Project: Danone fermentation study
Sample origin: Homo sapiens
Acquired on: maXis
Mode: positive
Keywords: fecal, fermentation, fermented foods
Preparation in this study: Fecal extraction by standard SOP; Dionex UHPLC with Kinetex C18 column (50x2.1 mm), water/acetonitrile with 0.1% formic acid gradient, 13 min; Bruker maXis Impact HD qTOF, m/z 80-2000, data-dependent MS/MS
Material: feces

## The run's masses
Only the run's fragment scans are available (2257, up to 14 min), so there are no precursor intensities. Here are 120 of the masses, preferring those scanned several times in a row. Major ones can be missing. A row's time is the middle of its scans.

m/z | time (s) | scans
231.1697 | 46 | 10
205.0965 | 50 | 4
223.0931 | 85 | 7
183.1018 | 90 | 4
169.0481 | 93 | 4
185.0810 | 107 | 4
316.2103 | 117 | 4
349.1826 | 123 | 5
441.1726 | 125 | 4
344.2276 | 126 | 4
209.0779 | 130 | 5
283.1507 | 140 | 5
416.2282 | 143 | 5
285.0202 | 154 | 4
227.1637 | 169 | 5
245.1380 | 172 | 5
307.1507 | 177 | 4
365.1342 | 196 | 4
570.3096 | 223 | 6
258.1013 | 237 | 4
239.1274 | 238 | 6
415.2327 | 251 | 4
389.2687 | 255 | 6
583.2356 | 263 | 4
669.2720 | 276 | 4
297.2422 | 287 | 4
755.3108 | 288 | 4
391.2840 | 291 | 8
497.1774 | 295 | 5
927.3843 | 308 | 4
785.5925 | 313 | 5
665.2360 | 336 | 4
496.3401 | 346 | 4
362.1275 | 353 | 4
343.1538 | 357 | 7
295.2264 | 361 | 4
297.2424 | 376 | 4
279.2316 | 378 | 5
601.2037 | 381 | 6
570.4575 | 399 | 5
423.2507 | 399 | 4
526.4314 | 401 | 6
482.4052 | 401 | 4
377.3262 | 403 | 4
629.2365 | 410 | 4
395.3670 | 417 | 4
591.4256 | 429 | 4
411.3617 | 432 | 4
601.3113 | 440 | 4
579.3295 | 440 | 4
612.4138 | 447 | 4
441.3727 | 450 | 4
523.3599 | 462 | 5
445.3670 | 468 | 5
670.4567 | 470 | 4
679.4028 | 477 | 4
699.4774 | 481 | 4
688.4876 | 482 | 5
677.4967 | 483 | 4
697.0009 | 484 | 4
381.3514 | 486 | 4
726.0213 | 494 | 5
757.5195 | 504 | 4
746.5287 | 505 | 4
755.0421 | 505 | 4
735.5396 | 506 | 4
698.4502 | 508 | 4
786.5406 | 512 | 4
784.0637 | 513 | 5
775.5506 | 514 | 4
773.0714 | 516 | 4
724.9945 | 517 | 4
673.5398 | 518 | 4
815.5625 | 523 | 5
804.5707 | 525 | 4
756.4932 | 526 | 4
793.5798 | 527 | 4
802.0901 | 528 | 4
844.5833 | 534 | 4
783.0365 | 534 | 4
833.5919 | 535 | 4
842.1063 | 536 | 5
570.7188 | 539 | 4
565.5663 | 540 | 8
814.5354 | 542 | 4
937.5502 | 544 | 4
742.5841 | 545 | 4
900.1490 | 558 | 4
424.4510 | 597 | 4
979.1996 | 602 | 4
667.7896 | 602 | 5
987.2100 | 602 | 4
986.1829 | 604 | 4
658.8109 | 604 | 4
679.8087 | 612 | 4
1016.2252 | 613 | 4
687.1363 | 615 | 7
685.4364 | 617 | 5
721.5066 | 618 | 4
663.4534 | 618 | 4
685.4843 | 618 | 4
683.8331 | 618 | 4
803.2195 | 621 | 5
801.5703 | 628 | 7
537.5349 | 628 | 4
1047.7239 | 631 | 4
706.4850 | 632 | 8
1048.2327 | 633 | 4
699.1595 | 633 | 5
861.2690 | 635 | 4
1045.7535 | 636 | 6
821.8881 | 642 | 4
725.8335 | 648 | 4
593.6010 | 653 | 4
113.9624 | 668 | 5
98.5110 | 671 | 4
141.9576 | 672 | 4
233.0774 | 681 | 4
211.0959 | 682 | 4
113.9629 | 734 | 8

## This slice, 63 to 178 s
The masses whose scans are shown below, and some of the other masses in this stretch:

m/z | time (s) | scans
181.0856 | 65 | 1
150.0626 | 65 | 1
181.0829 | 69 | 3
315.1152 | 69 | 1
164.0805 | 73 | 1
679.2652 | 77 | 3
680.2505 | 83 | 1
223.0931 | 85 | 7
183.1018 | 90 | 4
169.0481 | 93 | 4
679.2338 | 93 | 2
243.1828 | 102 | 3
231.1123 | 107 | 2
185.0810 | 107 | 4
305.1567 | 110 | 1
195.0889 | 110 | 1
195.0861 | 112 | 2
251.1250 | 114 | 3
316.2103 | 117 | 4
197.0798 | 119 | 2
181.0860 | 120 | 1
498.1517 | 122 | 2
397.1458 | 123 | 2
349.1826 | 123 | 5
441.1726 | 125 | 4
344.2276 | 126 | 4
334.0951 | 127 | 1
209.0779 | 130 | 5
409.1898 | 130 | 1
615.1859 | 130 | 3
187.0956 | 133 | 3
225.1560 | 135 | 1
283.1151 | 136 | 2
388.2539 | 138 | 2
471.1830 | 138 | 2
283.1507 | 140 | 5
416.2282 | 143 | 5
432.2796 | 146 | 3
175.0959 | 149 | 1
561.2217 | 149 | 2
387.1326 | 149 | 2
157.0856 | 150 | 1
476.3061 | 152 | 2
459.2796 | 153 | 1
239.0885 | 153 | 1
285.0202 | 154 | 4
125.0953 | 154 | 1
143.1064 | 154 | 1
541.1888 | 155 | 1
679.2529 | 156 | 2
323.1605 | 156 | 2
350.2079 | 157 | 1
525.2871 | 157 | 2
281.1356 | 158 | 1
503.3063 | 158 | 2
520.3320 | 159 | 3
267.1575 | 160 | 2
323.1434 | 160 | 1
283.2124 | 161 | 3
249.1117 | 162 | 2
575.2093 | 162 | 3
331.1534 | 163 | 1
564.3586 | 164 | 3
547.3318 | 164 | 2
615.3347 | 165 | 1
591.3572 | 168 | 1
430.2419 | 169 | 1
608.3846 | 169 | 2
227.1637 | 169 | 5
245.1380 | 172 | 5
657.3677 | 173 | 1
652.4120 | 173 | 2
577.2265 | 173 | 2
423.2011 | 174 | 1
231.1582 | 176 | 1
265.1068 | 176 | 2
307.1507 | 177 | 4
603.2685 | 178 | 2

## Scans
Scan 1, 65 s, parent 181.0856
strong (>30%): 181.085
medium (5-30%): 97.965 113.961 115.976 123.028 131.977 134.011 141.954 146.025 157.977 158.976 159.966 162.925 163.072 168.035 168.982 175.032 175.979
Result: Tentative composition C10H13O3+. This scan alone may not settle the call. Much of the strong signal is not assigned to this ion.

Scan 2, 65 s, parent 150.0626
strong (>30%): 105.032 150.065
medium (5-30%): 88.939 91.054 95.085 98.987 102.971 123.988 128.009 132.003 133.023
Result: Formula: undetermined. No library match.

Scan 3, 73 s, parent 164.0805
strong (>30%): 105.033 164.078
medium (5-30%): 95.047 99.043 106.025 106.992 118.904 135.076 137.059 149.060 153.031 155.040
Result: Low-mass fragments fit 99.043 C5H7O2+. Formula: undetermined. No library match.

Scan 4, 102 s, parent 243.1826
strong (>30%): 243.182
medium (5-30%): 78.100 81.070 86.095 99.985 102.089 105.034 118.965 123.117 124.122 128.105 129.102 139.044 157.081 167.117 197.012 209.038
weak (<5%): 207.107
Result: Low-mass fragments fit 167.117 C9H15N2O+, 123.117 C9H15+, 86.095 C5H12N+. Possible markers: 86.095 (leucine or isoleucine immonium). Formula: undetermined. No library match.

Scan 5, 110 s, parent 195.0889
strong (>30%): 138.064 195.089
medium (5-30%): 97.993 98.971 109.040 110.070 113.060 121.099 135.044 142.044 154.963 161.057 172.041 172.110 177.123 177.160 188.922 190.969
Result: Formula: undetermined. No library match.

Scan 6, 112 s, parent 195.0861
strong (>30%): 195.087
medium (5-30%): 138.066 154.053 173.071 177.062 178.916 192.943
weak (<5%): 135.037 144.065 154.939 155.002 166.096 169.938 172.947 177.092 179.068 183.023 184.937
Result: Low-mass fragments fit 144.065 C6H10NO3+. Formula: undetermined. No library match.

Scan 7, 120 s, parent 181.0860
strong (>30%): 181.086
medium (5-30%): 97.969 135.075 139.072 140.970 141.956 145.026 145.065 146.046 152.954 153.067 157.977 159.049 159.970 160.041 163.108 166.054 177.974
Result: The ion is C10H13O3+. This scan alone may not settle the call.

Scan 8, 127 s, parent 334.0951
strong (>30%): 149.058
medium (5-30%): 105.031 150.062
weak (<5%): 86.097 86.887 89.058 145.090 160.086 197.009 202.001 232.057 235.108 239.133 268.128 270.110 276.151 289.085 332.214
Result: Ranked ion formulas (unconfirmed): C16H17ClN3O3+, score 0.15. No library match.

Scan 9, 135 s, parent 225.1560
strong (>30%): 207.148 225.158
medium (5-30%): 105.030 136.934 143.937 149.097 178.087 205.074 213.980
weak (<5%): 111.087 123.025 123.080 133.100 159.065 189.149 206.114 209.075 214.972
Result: Formula: undetermined. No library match.

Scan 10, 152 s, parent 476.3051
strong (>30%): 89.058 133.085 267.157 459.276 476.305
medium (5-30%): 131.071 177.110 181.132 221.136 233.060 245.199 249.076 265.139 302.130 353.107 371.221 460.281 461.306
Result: [M+NH4]+ of C20H42O11, probably decaethylene glycol, OCCOCCOCCOCCOCCOCCOCCOCCOCCOCCO.
Peak assignments:
- 89.058 C4H9O2+ (piece *CCOCCO)
- 133.085 C6H13O3+ (piece *CCOCCOCCO)
- 177.110 C8H17O4+ (piece *CCOCCOCCOCCO)
- 221.136 C10H21O5+ (piece *CCOCCOCCOCCOCCO)
- 459.276 C20H43O11+ (NH3 lost)
- 476.305 precursor
Candidates for C20H42O11 [M+NH4]+, with the chance of each:
- 0.83 decaethylene glycol, OCCOCCOCCOCCOCCOCCOCCOCCOCCOCCO
- 0.17 something else

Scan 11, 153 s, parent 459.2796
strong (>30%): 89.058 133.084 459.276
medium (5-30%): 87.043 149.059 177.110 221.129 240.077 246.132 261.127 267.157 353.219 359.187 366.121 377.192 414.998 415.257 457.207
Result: Comes out with scan 10, and together they fit one molecule, C20H42O11, as [M+NH4]+ there and [M+H]+ here. The ion is then C20H43O11+.

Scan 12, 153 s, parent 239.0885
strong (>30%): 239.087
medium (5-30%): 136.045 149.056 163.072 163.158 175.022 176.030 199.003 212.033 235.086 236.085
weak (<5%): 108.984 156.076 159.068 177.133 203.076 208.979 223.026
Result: Tentative composition C10H16NaO5+. This ion alone may not settle the call.

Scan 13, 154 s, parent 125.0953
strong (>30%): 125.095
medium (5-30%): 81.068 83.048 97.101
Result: Ion C8H13O+, likely [M+H]+ of C8H12O; structure open.
Peak assignments:
- 83.048 C5H7O+ (C3H6 lost)
- 97.101 C7H13+ (CO lost)
- 125.095 precursor
Candidates for C8H12O [M+H]+, with the chance of each:
- 0.26 2,6-Octadienal, CC=CCCC=CC=O
- 0.03 2E,7-Octadienal, C=CCCCC=CC=O
- 0.71 something else

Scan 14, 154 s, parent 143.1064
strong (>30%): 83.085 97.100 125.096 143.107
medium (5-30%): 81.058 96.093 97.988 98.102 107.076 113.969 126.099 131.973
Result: The ion is C8H15O2+. This ion alone may not settle the call.

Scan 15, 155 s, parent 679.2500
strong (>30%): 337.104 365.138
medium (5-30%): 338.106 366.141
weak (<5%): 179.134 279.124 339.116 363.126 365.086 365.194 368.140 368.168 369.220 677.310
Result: Ranked ion formulas (unconfirmed): C35H39N2O12+, score 0.11. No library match.

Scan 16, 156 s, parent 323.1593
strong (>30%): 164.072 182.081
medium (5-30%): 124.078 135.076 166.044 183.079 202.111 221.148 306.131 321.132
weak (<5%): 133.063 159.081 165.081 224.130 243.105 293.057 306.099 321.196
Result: Tentative composition C16H23N2O5+.
Peak assignments:
- 133.063 C9H9O+
- 135.076 C4H11N2O3+
- 182.081 C9H12NO3+
- 183.079 C13H11O+
- 306.131 C16H20NO5+ (NH3 lost)

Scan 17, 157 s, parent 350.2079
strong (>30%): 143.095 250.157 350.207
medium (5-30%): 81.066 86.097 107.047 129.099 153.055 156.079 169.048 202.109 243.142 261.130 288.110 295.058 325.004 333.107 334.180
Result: Low-mass fragments fit 156.079 C11H10N+. Formula: undetermined. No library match.

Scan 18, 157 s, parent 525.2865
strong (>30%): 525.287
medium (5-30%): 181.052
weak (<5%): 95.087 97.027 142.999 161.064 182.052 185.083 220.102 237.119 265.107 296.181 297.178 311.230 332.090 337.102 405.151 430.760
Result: Tentative composition C22H46NaO12+. This ion alone may not settle the call.

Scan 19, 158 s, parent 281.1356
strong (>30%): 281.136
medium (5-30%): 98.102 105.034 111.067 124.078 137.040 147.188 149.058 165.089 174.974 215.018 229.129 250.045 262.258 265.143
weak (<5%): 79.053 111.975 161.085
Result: Low-mass fragments fit 79.053 C6H7+. Formula: undetermined. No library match.

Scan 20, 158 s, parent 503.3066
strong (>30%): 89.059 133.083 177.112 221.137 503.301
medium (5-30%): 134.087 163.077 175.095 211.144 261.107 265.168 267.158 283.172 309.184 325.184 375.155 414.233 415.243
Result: [M+H]+ of C22H46O12, probably undecaethylene glycol, OCCOCCOCCOCCOCCOCCOCCOCCOCCOCCOCCO.

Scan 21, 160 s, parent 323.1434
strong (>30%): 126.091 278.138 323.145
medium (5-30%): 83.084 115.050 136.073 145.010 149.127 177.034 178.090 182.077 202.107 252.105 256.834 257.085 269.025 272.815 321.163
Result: Low-mass fragments fit 149.127 C6H17N2O2+, 126.091 C7H12NO+, 83.084 C6H11+. Formula: undetermined. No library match.

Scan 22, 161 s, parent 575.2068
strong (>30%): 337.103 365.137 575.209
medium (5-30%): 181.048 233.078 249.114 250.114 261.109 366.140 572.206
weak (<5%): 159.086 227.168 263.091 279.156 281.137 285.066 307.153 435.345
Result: Tentative composition C27H36NaO12+. This scan alone may not settle the call.

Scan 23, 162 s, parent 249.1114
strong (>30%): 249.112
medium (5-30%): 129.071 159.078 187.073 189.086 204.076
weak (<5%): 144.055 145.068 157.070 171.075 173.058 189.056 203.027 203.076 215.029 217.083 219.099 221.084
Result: Neutral losses: CH2O to 219.099, CH4O to 217.083. Low-mass fragments fit 144.055 C8H6N3+. Formula: undetermined. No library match.

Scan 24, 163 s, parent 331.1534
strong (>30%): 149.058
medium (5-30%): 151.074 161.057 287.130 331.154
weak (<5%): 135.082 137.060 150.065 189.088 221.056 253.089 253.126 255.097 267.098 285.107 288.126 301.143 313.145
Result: Ion C19H23O5+, likely [M+H]+ of C19H22O5; structure open. This scan alone may not settle the call.
Peak assignments:
- 149.058 C9H9O2+
- 151.074 C9H11O2+
- 331.154 precursor

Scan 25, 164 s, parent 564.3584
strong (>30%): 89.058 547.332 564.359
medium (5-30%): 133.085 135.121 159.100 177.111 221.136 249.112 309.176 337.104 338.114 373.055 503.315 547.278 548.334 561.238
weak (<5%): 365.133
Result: Low-mass fragments fit 133.085 C6H13O3+, 89.058 C4H9O2+. Possible markers: 133.085 (polyethylene glycol unit), 89.058 (polyethylene glycol unit). Formula: undetermined. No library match.

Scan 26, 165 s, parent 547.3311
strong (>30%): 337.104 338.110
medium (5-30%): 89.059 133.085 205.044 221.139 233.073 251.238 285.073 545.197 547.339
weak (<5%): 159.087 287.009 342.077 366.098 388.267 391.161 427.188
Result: The ion is C24H51O13+. This scan alone may not settle the call. Much of the strong signal is not assigned to this ion.

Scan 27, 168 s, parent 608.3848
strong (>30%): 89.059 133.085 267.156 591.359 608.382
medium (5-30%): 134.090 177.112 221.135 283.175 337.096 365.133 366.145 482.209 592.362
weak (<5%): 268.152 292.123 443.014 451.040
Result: [M+NH4]+ of C26H54O14, probably HO-PEG13-OH, OCCOCCOCCOCCOCCOCCOCCOCCOCCOCCOCCOCCOCCO.
Peak assignments:
- 89.059 C4H9O2+ (piece *CCOCCO)
- 133.085 C6H13O3+ (piece *CCOCCOCCO)
- 267.156 C15H23O4+
- 268.152 C14H22NO4+
- 283.175 C15H25NO4+•
- 337.096 C9H21O13+
- 608.382 precursor
Candidates for C26H54O14 [M+NH4]+, with the chance of each:
- 0.78 HO-PEG13-OH, OCCOCCOCCOCCOCCOCCOCCOCCOCCOCCOCCOCCOCCO
- 0.22 something else

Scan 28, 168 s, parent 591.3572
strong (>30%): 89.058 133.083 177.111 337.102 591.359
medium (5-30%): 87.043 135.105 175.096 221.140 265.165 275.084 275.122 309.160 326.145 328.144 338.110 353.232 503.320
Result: Comes out with scan 27, and together they fit one molecule, C26H54O14, as [M+NH4]+ there and [M+H]+ here. From this scan alone: Low-mass fragments fit 89.058 C4H9O2+, 87.043 C4H7O2+. Possible markers: 89.058 (polyethylene glycol unit). Formula: undetermined. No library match.

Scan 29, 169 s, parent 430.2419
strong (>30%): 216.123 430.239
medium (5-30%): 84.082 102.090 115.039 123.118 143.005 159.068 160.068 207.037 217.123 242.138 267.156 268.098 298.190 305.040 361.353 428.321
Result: Tentative composition C21H36NO8+. This scan alone may not settle the call.

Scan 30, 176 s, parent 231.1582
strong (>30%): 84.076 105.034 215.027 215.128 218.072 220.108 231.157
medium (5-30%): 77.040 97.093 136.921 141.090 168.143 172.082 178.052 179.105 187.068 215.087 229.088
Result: Tentative composition C12H23O4+. This scan alone may not settle the call. Much of the strong signal is not assigned to this ion.

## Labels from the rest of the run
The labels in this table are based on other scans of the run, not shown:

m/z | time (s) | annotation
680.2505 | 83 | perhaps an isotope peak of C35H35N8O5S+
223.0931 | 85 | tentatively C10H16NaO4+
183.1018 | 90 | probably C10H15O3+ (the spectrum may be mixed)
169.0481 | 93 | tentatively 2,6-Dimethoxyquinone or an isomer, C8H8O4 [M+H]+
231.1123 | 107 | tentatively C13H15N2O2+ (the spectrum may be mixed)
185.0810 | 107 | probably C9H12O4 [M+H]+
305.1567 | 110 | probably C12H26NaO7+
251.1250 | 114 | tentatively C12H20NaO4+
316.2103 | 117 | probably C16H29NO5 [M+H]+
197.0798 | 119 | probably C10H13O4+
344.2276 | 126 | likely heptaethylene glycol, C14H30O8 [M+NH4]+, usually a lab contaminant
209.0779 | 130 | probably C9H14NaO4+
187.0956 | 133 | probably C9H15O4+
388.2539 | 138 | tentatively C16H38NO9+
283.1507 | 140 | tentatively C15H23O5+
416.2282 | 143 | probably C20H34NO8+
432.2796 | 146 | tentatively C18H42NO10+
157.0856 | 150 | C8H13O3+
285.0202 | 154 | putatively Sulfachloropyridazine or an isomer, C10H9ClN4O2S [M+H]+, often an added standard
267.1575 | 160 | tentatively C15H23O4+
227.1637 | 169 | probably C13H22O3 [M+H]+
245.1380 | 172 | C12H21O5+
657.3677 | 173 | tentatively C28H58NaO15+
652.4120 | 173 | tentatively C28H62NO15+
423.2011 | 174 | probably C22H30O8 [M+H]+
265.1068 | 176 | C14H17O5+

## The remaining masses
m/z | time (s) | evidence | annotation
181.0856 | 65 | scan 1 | tentatively C10H13O3+ (the spectrum may be mixed)
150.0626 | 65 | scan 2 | unlabelled
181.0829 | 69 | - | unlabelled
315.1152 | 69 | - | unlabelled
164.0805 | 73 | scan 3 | unlabelled
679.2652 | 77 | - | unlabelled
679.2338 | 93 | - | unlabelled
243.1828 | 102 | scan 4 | unlabelled
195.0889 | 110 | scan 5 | unlabelled
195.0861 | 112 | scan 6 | unlabelled
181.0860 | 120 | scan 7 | probably C10H13O3+
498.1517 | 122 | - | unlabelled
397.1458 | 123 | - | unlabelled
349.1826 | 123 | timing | probably [M+Na]+ of the molecule that gives 344.2276 (likely heptaethylene glycol), usually a lab contaminant
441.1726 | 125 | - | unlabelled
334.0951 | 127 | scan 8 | unlabelled
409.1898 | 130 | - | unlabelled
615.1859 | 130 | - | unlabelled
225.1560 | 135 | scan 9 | unlabelled
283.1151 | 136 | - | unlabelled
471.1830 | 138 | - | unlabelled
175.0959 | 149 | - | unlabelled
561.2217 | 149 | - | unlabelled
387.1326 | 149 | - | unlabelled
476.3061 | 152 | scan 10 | likely decaethylene glycol, C20H42O11 [M+NH4]+, usually a lab contaminant
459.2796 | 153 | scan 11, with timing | probably [M+H]+ of the molecule that gives 476.3061 (likely decaethylene glycol), usually a lab contaminant
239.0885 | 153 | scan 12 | tentatively C10H16NaO5+
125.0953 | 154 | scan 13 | probably C8H12O [M+H]+
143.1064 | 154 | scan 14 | probably C8H15O2+
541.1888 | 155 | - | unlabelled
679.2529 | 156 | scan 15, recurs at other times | unlabelled (perhaps background, or a peak's tail)
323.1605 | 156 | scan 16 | tentatively C16H23N2O5+
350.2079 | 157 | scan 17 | unlabelled
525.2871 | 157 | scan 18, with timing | probably [M+Na]+ of the molecule that gives 503.3063 (likely undecaethylene glycol), usually a lab contaminant
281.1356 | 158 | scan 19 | unlabelled
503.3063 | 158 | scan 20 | likely undecaethylene glycol, C22H46O12 [M+H]+, usually a lab contaminant
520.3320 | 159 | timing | probably [M+NH4]+ of the molecule that gives 503.3063 (likely undecaethylene glycol), usually a lab contaminant
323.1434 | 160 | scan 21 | unlabelled
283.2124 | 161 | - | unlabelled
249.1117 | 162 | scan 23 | unlabelled
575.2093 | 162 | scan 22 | tentatively C27H36NaO12+
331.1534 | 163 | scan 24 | probably C19H22O5 [M+H]+
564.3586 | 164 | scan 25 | unlabelled
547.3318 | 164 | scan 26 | probably C24H51O13+ (the spectrum may be mixed), in a PEG-type series, so probably a contaminant
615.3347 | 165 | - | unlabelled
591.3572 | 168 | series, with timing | probably [M+H]+ of the molecule that gives 608.3846 (likely HO-PEG13-OH), usually a lab contaminant
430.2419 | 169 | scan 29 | tentatively C21H36NO8+
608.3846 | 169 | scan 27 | likely HO-PEG13-OH, C26H54O14 [M+NH4]+, usually a lab contaminant
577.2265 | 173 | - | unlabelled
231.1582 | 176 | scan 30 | tentatively C12H23O4+ (the spectrum may be mixed)
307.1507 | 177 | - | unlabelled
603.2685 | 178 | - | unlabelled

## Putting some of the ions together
- At 126 s, 2 masses probably come from one molecule, likely heptaethylene glycol (C14H30O8), usually a lab contaminant: 344.2276 [M+NH4]+ and 349.1826 [M+Na]+.
- At 152 s, 2 masses probably come from one molecule, likely decaethylene glycol (C20H42O11), usually a lab contaminant: 476.3061 [M+NH4]+ and 459.2796 [M+H]+.
- At 158 s, 3 masses probably come from one molecule, likely undecaethylene glycol (C22H46O12), usually a lab contaminant: 503.3063 [M+H]+, 525.2871 [M+Na]+ and 520.3320 [M+NH4]+.
- At 169 s, 2 masses probably come from one molecule, likely HO-PEG13-OH (C26H54O14), usually a lab contaminant: 608.3846 [M+NH4]+ and 591.3572 [M+H]+.